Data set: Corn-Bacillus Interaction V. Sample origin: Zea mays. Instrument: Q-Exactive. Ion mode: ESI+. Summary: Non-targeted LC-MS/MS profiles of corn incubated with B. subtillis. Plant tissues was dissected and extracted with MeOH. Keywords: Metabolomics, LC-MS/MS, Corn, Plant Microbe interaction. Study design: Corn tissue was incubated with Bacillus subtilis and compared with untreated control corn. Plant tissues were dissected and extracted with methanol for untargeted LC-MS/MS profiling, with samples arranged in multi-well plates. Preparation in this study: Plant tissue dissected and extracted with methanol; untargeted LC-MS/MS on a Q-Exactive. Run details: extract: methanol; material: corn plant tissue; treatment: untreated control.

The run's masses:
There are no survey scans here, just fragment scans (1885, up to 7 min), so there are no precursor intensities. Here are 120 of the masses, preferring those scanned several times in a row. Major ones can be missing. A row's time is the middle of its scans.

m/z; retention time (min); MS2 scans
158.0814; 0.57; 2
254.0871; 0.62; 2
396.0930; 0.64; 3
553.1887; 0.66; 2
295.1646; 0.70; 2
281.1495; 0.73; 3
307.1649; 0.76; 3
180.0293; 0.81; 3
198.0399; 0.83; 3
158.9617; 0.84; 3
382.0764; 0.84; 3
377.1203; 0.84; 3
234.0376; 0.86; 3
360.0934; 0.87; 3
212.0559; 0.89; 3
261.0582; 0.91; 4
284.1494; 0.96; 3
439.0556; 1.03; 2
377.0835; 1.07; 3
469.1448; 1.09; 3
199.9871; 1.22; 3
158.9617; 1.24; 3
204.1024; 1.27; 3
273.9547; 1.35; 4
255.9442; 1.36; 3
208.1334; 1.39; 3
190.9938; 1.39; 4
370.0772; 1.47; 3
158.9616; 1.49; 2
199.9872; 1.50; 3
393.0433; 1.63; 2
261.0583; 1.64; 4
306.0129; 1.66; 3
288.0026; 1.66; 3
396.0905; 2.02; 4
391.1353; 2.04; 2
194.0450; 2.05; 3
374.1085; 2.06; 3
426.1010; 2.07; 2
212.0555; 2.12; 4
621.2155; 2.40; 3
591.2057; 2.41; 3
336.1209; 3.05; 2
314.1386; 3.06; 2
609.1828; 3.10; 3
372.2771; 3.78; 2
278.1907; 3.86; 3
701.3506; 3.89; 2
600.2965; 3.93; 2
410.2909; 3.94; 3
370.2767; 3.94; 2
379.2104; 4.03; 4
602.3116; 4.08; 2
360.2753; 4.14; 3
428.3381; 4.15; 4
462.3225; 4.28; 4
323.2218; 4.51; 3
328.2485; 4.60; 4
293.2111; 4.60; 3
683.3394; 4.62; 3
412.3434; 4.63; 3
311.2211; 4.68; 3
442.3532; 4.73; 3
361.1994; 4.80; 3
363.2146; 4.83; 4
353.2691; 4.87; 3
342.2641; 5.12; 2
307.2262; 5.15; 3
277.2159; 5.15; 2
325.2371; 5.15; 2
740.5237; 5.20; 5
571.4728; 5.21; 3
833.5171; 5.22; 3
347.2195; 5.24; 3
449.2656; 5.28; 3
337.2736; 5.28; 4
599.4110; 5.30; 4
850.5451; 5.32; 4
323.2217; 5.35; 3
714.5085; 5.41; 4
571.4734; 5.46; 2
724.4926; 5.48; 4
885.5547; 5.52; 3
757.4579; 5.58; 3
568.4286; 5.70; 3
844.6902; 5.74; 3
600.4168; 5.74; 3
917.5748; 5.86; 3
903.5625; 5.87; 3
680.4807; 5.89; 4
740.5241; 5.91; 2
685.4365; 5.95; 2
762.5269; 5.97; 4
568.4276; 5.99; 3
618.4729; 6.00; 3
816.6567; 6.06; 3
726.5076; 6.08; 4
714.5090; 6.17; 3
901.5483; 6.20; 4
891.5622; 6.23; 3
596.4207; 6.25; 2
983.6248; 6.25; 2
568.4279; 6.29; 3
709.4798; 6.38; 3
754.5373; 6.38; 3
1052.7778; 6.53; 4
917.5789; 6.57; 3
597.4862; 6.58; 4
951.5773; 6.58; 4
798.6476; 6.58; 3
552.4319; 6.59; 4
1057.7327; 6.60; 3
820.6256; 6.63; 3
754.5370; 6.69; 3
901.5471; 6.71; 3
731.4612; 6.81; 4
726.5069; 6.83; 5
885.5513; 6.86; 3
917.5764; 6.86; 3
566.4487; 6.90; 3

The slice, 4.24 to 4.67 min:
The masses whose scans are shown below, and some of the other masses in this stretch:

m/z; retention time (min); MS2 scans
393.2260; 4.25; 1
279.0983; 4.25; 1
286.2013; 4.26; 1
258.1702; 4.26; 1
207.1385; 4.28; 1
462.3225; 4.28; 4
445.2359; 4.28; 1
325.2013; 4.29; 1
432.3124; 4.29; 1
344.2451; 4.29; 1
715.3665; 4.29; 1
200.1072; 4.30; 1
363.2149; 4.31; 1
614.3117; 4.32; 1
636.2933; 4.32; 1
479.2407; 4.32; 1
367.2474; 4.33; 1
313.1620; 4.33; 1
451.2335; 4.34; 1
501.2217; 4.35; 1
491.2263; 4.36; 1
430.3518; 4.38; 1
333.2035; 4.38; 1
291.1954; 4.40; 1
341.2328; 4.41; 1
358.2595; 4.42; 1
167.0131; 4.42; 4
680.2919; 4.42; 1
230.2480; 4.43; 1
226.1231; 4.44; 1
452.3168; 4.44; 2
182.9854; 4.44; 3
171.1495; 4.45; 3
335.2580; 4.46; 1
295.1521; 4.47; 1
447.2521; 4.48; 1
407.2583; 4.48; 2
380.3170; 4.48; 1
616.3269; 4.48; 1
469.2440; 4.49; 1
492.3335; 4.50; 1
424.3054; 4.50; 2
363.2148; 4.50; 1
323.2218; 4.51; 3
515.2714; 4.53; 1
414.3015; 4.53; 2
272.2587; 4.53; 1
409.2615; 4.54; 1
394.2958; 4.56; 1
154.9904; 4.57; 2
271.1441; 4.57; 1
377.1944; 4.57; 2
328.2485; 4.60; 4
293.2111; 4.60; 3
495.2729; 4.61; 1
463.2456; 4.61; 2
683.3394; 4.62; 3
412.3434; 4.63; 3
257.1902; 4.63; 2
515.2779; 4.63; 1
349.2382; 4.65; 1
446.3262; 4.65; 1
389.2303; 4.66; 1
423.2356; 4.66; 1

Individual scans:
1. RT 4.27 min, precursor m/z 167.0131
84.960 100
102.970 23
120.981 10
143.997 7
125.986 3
Likely inorganic or metal-containing ion.

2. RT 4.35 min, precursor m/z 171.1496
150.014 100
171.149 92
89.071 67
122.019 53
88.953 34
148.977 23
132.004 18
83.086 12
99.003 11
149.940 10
Tentative composition C9H19N2O+. This spectrum alone may not be enough to confirm it. Some main peaks are unassigned, so the spectrum may be mixed.

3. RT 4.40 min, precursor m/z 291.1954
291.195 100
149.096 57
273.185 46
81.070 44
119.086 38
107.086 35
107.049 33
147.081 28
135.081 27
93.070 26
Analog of 8-[3-oxo-2-[(E)-pent-2-enyl]cyclopenten-1-yl]octanoic acid (CCC=CCC1=C(CCCCCCCC(=O)O)CCC1=O); mass difference -2.0157, -H2. Formula C18H26O3, [M+H]+. Suggests two fewer hydrogens (one more ring or double bond). Treat the relationship as a lead only.
Peak assignments: 81.070: C6H9+; 93.070: C7H9+ (C11H18O3 lost); 107.049: C7H7O+ (C11H20O2 lost); 107.086: C8H11+ (C10H16O3 lost); 119.086: C9H11+ (C9H16O3 lost); 135.081: C9H11O+ (C9H16O2 lost); 147.081: C10H11O+ (C8H16O2 lost); 149.096: C10H13O+ (C8H14O2 lost); 273.185: C18H25O2+ (H2O lost); 291.195: C18H27O3+ (precursor)

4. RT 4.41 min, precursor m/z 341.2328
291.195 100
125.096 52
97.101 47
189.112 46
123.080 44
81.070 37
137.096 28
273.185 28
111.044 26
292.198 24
Composition C19H33O5+; not identified further.
Peak assignments: 81.070: C6H9+; 97.101: C7H13+; 111.044: C6H7O2+; 123.080: C8H11O+; 125.096: C8H13O+; 137.096: C9H13O+; 189.112: C9H17O4+ (C10H16O lost); 273.185: C18H25O2+; 291.195: C18H27O3+

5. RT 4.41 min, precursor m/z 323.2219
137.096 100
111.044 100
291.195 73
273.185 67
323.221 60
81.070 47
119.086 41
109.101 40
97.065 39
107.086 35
A weak lead: FA 18:4;O2 methyl ester, C19H30O4, [M+H]+.
Peak assignments: 81.070: C6H9+; 97.065: C6H9O+; 107.086: C8H11+; 109.101: C8H13+; 111.044: C6H7O2+; 119.086: C9H11+; 137.096: C9H13O+ (C10H18O3 lost); 273.185: C18H25O2+; 291.195: C18H27O3+ (CH4O lost); 323.221: C19H31O4+ (precursor)

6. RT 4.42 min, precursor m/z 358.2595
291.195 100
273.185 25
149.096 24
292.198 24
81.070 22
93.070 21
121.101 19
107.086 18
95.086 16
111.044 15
Ion C19H36NO5+, likely [M+NH4]+ of C19H32O5; structure open.
Peak assignments: 81.070: C6H9+; 93.070: C7H9+; 95.086: C7H11+; 107.086: C8H11+; 111.044: C6H7O2+; 121.101: C9H13+; 149.096: C10H13O+; 273.185: C18H25O2+; 291.195: C18H27O3+

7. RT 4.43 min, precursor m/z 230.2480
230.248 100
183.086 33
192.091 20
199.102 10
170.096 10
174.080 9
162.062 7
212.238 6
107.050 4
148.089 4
Tentative composition C14H32NO+.

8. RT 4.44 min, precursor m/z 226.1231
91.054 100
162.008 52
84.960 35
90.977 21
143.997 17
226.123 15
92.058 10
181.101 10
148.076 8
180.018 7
Tentative composition C15H16NO+. Some main peaks are unassigned, so the spectrum may be mixed.

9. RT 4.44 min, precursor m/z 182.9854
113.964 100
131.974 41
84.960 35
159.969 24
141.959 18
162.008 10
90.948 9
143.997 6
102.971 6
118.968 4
Likely inorganic or metal-containing ion.

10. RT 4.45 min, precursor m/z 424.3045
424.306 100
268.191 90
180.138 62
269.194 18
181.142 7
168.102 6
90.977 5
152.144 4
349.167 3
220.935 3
Tentative composition C24H42NO5+.
Peak assignments: 152.144: C10H18N+; 168.102: C9H14NO2+; 180.138: C11H18NO+; 268.191: C15H26NO3+ (C9H16O2 lost); 424.306: C24H42NO5+ (precursor)

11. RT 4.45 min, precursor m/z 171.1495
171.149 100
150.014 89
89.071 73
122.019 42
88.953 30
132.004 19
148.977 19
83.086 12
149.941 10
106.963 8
Tentative composition C9H19N2O+. This spectrum alone may not be enough to confirm it. Some main peaks are unassigned, so the spectrum may be mixed.

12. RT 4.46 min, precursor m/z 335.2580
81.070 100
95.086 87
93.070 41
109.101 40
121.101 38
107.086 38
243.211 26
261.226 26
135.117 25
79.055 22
Candidate ion formulas, none certain: C21H35O3+, score 0.61. Under C21H35O3+: assigned product ions: 243.211 C18H27+, 135.117 C10H15+, 121.101 C9H13+, 109.101 C8H13+, 107.086 C8H11+, 95.086 C7H11+, 93.070 C7H9+, 81.070 C6H9+, 79.055 C6H7+.

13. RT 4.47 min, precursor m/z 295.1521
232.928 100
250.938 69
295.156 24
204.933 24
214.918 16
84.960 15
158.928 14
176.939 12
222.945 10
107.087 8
Ion C14H24NaO5+, likely [M+Na]+ of C14H24O5; structure open. Some main peaks are unassigned, so the spectrum may be mixed.

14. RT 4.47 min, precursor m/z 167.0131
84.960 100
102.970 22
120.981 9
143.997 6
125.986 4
Likely inorganic or metal-containing ion.

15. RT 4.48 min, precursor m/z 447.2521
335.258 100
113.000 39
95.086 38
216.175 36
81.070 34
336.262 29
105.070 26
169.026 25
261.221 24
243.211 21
Ion C22H40O7P+, likely [M+H]+ of C22H39O7P; structure open. Class: Glycerophospholipids.
Peak assignments: 81.070: C6H9+; 95.086: C7H11+; 105.070: C8H9+; 113.000: CH6O4P+; 169.026: C4H10O5P+; 243.211: C18H27+; 261.221: C18H29O+ (C4H11O6P lost); 335.258: C21H35O3+ (CH5O4P lost)
Structure candidates for C22H39O7P [M+H]+, most likely first: CCC=CCC=CCC=CCCCCCCCC(=O)OCC(O)COP(=O)(O)OC (in silico) 0.11; CCC=CCC=CCC=CCCCCCCCC(=O)OC(CO)COP(=O)(O)OC (in silico) 0.04; not listed 0.85

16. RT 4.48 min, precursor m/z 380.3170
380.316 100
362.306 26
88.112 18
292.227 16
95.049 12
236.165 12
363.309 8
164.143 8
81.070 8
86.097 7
Composition C23H42NO3+; not identified further.
Peak assignments: 81.070: C6H9+; 86.097: C5H12N+; 88.112: C5H14N+; 95.049: C6H7O+; 164.143: C11H18N+; 236.165: C14H22NO2+ (C9H20O lost); 292.227: C18H30NO2+ (C5H12O lost); 362.306: C23H40NO2+ (H2O lost); 380.316: C23H42NO3+ (precursor)

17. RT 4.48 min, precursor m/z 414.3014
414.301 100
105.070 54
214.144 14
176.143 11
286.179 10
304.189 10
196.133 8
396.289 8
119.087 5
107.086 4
Tentative composition C26H40NO3+. This scan alone may not settle the call.
Peak assignments: 105.070: C8H9+; 107.086: C8H11+; 119.087: C9H11+; 176.143: C12H18N+; 196.133: C11H18NO2+; 214.144: C11H20NO3+; 286.179: C18H24NO2+ (C8H16O lost); 304.189: C18H26NO3+ (C8H14 lost); 396.289: C26H38NO2+ (H2O lost); 414.301: C26H40NO3+ (precursor)

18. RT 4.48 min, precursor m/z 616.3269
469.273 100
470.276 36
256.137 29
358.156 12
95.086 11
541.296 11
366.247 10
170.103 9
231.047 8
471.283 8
Neutral losses: C2H5NO2 to 541.296. Low-mass fragments fit 95.086 C7H11+.

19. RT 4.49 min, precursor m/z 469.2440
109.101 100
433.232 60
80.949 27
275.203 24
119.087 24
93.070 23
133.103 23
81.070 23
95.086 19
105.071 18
Tentative composition C24H37O9+. This ion alone may not settle the call.
Peak assignments: 81.070: C6H9+; 93.070: C7H9+; 95.086: C7H11+; 105.071: C8H9+; 109.101: C8H13+; 275.203: C18H27O2+ (C6H10O7 lost)

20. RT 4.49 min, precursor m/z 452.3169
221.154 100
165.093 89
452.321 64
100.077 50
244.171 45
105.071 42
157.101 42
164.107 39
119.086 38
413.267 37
Low-mass fragments fit 157.101 C12H13+, 119.086 C9H11+.

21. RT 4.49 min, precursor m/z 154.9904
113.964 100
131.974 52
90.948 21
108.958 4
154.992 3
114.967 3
Likely inorganic or metal-containing ion.

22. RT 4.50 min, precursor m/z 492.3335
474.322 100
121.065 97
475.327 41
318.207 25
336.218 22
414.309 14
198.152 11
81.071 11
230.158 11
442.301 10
Tentative composition C28H46NO6+. This scan alone may not settle the call.
Peak assignments: 81.071: C6H9+; 121.065: C8H9O+; 318.207: C19H28NO3+ (C9H18O3 lost); 336.218: C19H30NO4+ (C9H16O2 lost); 474.322: C28H44NO5+ (H2O lost)

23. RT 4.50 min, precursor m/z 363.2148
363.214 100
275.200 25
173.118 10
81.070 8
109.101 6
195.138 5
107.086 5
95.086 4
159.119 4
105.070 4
Appears at about the same time as scan 6, and the two masses fit one molecule, C19H32O5, as [M+NH4]+ there and [M+Na]+ here. So this ion is probably C19H32NaO5+.
Peak assignments: 81.070: C6H9+; 95.086: C7H11+; 105.070: C8H9+; 107.086: C8H11+; 109.101: C8H13+; 173.118: C9H17O3+ (C10H15NaO2 lost); 195.138: C12H19O2+ (C7H13NaO3 lost); 275.200: C18H27O2+; 363.214: C19H32NaO5+ (precursor)

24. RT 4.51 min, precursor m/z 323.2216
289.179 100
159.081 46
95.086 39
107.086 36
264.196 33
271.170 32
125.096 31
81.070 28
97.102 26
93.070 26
Composition C19H31O4+; not identified further.
Peak assignments: 81.070: C6H9+; 93.070: C7H9+; 95.086: C7H11+; 97.102: C7H13+; 107.086: C8H11+; 125.096: C8H13O+ (C11H18O3 lost); 159.081: C11H11O+; 271.170: C18H23O2+; 289.179: C18H25O3+

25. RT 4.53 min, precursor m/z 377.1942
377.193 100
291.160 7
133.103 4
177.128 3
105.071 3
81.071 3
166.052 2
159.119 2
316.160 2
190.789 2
Tentative composition C19H30NaO6+.
Peak assignments: 81.071: C6H9+; 105.071: C8H9+; 177.128: C12H17O+; 291.160: C17H23O4+; 377.193: C19H30NaO6+ (precursor)

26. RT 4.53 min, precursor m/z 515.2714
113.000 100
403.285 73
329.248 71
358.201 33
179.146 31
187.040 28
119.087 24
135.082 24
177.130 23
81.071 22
Low-mass fragments fit 81.071 C6H9+.

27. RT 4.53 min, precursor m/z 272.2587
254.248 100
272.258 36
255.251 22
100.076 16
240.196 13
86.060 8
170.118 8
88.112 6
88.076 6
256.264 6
Ion C16H34NO2+, likely [M+H]+ of C16H33NO2; structure open.
Peak assignments: 86.060: C4H8NO+ (C12H26O lost); 88.076: C4H10NO+ (C12H24O lost); 88.112: C5H14N+ (C11H20O2 lost); 100.076: C5H10NO+ (C11H24O lost); 254.248: C16H32NO+ (H2O lost); 272.258: C16H34NO2+ (precursor)
Structure candidates for C16H33NO2 [M+H]+, most likely first: CCCCCCCCCCCCN1CCOC(O)C1 (in silico) 0.11; not listed 0.89

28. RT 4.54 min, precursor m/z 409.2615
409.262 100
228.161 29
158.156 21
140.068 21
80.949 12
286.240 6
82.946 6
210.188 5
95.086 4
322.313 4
Tentative composition C23H37O6+. This scan alone may not settle the call.

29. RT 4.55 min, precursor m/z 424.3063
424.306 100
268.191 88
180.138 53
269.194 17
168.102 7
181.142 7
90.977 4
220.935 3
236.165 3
Tentative composition C24H42NO5+.
Peak assignments: 168.102: C9H14NO2+; 180.138: C11H18NO+; 268.191: C15H26NO3+ (C9H16O2 lost); 424.306: C24H42NO5+ (precursor)

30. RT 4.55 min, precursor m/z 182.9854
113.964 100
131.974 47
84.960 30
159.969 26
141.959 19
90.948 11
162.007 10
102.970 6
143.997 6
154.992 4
Likely inorganic or metal-containing ion.

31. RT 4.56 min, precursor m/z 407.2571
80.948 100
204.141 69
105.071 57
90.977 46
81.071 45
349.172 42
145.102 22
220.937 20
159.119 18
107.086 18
Low-mass fragments fit 107.086 C8H11+, 105.071 C8H9+, 81.071 C6H9+.

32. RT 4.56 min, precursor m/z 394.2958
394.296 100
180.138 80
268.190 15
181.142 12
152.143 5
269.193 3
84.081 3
Tentative composition C23H40NO4+. This scan alone may not settle the call.
Peak assignments: 152.143: C10H18N+; 180.138: C11H18NO+; 268.190: C15H26NO3+ (C8H14O lost); 394.296: C23H40NO4+ (precursor)

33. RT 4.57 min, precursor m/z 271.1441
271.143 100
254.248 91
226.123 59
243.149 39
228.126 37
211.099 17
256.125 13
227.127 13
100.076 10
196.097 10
Ion C16H19N2O2+, likely [M+H]+ of C16H18N2O2; structure open.
Peak assignments: 100.076: C5H10NO+ (C11H9NO lost); 211.099: C14H13NO+•; 226.123: C15H16NO+ (CH3NO lost); 228.126: C14H16N2O+•; 243.149: C15H19N2O+ (CO lost); 271.143: C16H19N2O2+ (precursor)

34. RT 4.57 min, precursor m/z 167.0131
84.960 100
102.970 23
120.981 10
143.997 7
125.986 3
Likely inorganic or metal-containing ion.

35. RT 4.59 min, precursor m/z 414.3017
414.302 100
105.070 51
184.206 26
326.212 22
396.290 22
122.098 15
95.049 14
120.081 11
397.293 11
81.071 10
Tentative composition C26H40NO3+.
Peak assignments: 81.071: C6H9+; 95.049: C6H7O+; 105.070: C8H9+; 120.081: C8H10N+; 184.206: C12H26N+; 326.212: C21H28NO2+ (C5H12O lost); 396.290: C26H38NO2+ (H2O lost); 414.302: C26H40NO3+ (precursor)

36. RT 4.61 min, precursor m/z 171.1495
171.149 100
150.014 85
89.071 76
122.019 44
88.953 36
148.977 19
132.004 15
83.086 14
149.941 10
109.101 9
Tentative composition C9H19N2O+. This spectrum alone may not be enough to confirm it. Some main peaks are unassigned, so the spectrum may be mixed.

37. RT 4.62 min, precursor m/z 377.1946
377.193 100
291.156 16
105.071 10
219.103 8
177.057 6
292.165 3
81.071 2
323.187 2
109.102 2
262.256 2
Tentative composition C19H30NaO6+. This scan alone may not settle the call.
Peak assignments: 81.071: C6H9+; 105.071: C8H9+; 109.102: C8H13+; 219.103: C13H15O3+; 291.156: C15H24NaO4+ (C4H6O2 lost); 323.187: C18H27O5+ (CH3NaO lost); 377.193: C19H30NaO6+ (precursor)

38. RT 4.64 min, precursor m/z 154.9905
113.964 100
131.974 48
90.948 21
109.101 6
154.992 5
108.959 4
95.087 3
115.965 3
Reads as iron adduct ion (FeC4H7N2O+).

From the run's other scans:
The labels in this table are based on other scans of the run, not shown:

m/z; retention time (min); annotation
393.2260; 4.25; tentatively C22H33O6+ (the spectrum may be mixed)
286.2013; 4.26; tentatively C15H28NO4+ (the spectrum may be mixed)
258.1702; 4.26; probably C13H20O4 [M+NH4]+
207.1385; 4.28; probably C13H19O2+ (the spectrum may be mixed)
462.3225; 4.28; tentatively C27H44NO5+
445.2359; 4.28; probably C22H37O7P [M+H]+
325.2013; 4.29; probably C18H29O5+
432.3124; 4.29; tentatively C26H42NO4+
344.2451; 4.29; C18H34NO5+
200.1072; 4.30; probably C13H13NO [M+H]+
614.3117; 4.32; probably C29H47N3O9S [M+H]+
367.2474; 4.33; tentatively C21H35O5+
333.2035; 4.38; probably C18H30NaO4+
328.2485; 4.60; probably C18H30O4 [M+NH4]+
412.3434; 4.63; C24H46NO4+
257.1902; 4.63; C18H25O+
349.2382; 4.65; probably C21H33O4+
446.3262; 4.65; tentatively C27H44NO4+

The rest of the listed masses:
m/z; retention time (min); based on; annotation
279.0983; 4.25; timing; probably [M+K]+ of the molecule that gives 258.1702 (C13H20O4)
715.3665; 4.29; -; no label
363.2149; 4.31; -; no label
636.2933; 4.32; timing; probably [M+Na]+ of the molecule that gives 614.3117 (C29H47N3O9S)
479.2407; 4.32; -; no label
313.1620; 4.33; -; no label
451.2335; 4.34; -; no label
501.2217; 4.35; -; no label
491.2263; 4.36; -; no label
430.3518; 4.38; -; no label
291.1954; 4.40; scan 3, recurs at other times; probably C18H26O3 [M+H]+ (perhaps background, or a peak's tail)
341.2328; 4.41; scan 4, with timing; probably [M+H]+ of the molecule that gives 358.2595 (C19H32O5)
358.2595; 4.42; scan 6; probably C19H32O5 [M+NH4]+
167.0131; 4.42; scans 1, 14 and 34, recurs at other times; probably an inorganic or metal-containing ion (perhaps background, or a peak's tail)
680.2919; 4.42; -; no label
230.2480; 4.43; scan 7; tentatively C14H32NO+
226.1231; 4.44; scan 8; tentatively C15H16NO+ (the spectrum may be mixed)
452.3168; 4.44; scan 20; no label
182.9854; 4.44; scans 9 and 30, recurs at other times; probably an inorganic or metal-containing ion (perhaps background, or a peak's tail)
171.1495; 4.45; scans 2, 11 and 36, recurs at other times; tentatively C9H19N2O+ (the spectrum may be mixed) (perhaps background, or a peak's tail)
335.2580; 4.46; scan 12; no label
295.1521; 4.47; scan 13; probably C14H24O5 [M+Na]+ (the spectrum may be mixed)
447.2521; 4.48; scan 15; probably C22H39O7P [M+H]+
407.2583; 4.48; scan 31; no label
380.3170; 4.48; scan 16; C23H42NO3+
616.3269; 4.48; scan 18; no label
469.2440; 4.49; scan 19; tentatively C24H37O9+
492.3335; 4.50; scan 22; tentatively C28H46NO6+
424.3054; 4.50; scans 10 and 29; tentatively C24H42NO5+
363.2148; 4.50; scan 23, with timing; probably [M+Na]+ of the molecule that gives 358.2595 (C19H32O5)
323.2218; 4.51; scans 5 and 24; tentatively FA 18:4;O2 methyl ester, C19H30O4 [M+H]+
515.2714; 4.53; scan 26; no label
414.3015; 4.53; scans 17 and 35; tentatively C26H40NO3+
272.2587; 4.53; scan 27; probably C16H33NO2 [M+H]+
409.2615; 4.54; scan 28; tentatively C23H37O6+
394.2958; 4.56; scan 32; tentatively C23H40NO4+
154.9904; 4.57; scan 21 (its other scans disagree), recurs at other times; probably an inorganic or metal-containing ion (perhaps background, or a peak's tail)
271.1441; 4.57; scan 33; probably C16H18N2O2 [M+H]+
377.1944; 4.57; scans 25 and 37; tentatively C19H30NaO6+
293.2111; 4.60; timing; probably [M+H-H2O]+ of the molecule that gives 328.2485 (C18H30O4)
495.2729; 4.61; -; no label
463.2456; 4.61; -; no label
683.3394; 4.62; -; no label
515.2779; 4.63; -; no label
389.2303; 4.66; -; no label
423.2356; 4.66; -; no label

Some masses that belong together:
- At 4.26 min, 2 masses probably come from one molecule, C13H20O4: 258.1702 [M+NH4]+ and 279.0983 [M+K]+.
- At 4.32 min, 2 masses probably come from one molecule, C29H47N3O9S: 614.3117 [M+H]+ and 636.2933 [M+Na]+.
- At 4.42 min, 3 masses probably come from one molecule, C19H32O5: 358.2595 [M+NH4]+, 341.2328 [M+H]+ and 363.2148 [M+Na]+.
- At 4.60 min, 2 masses probably come from one molecule, C18H30O4: 328.2485 [M+NH4]+ and 293.2111 [M+H-H2O]+.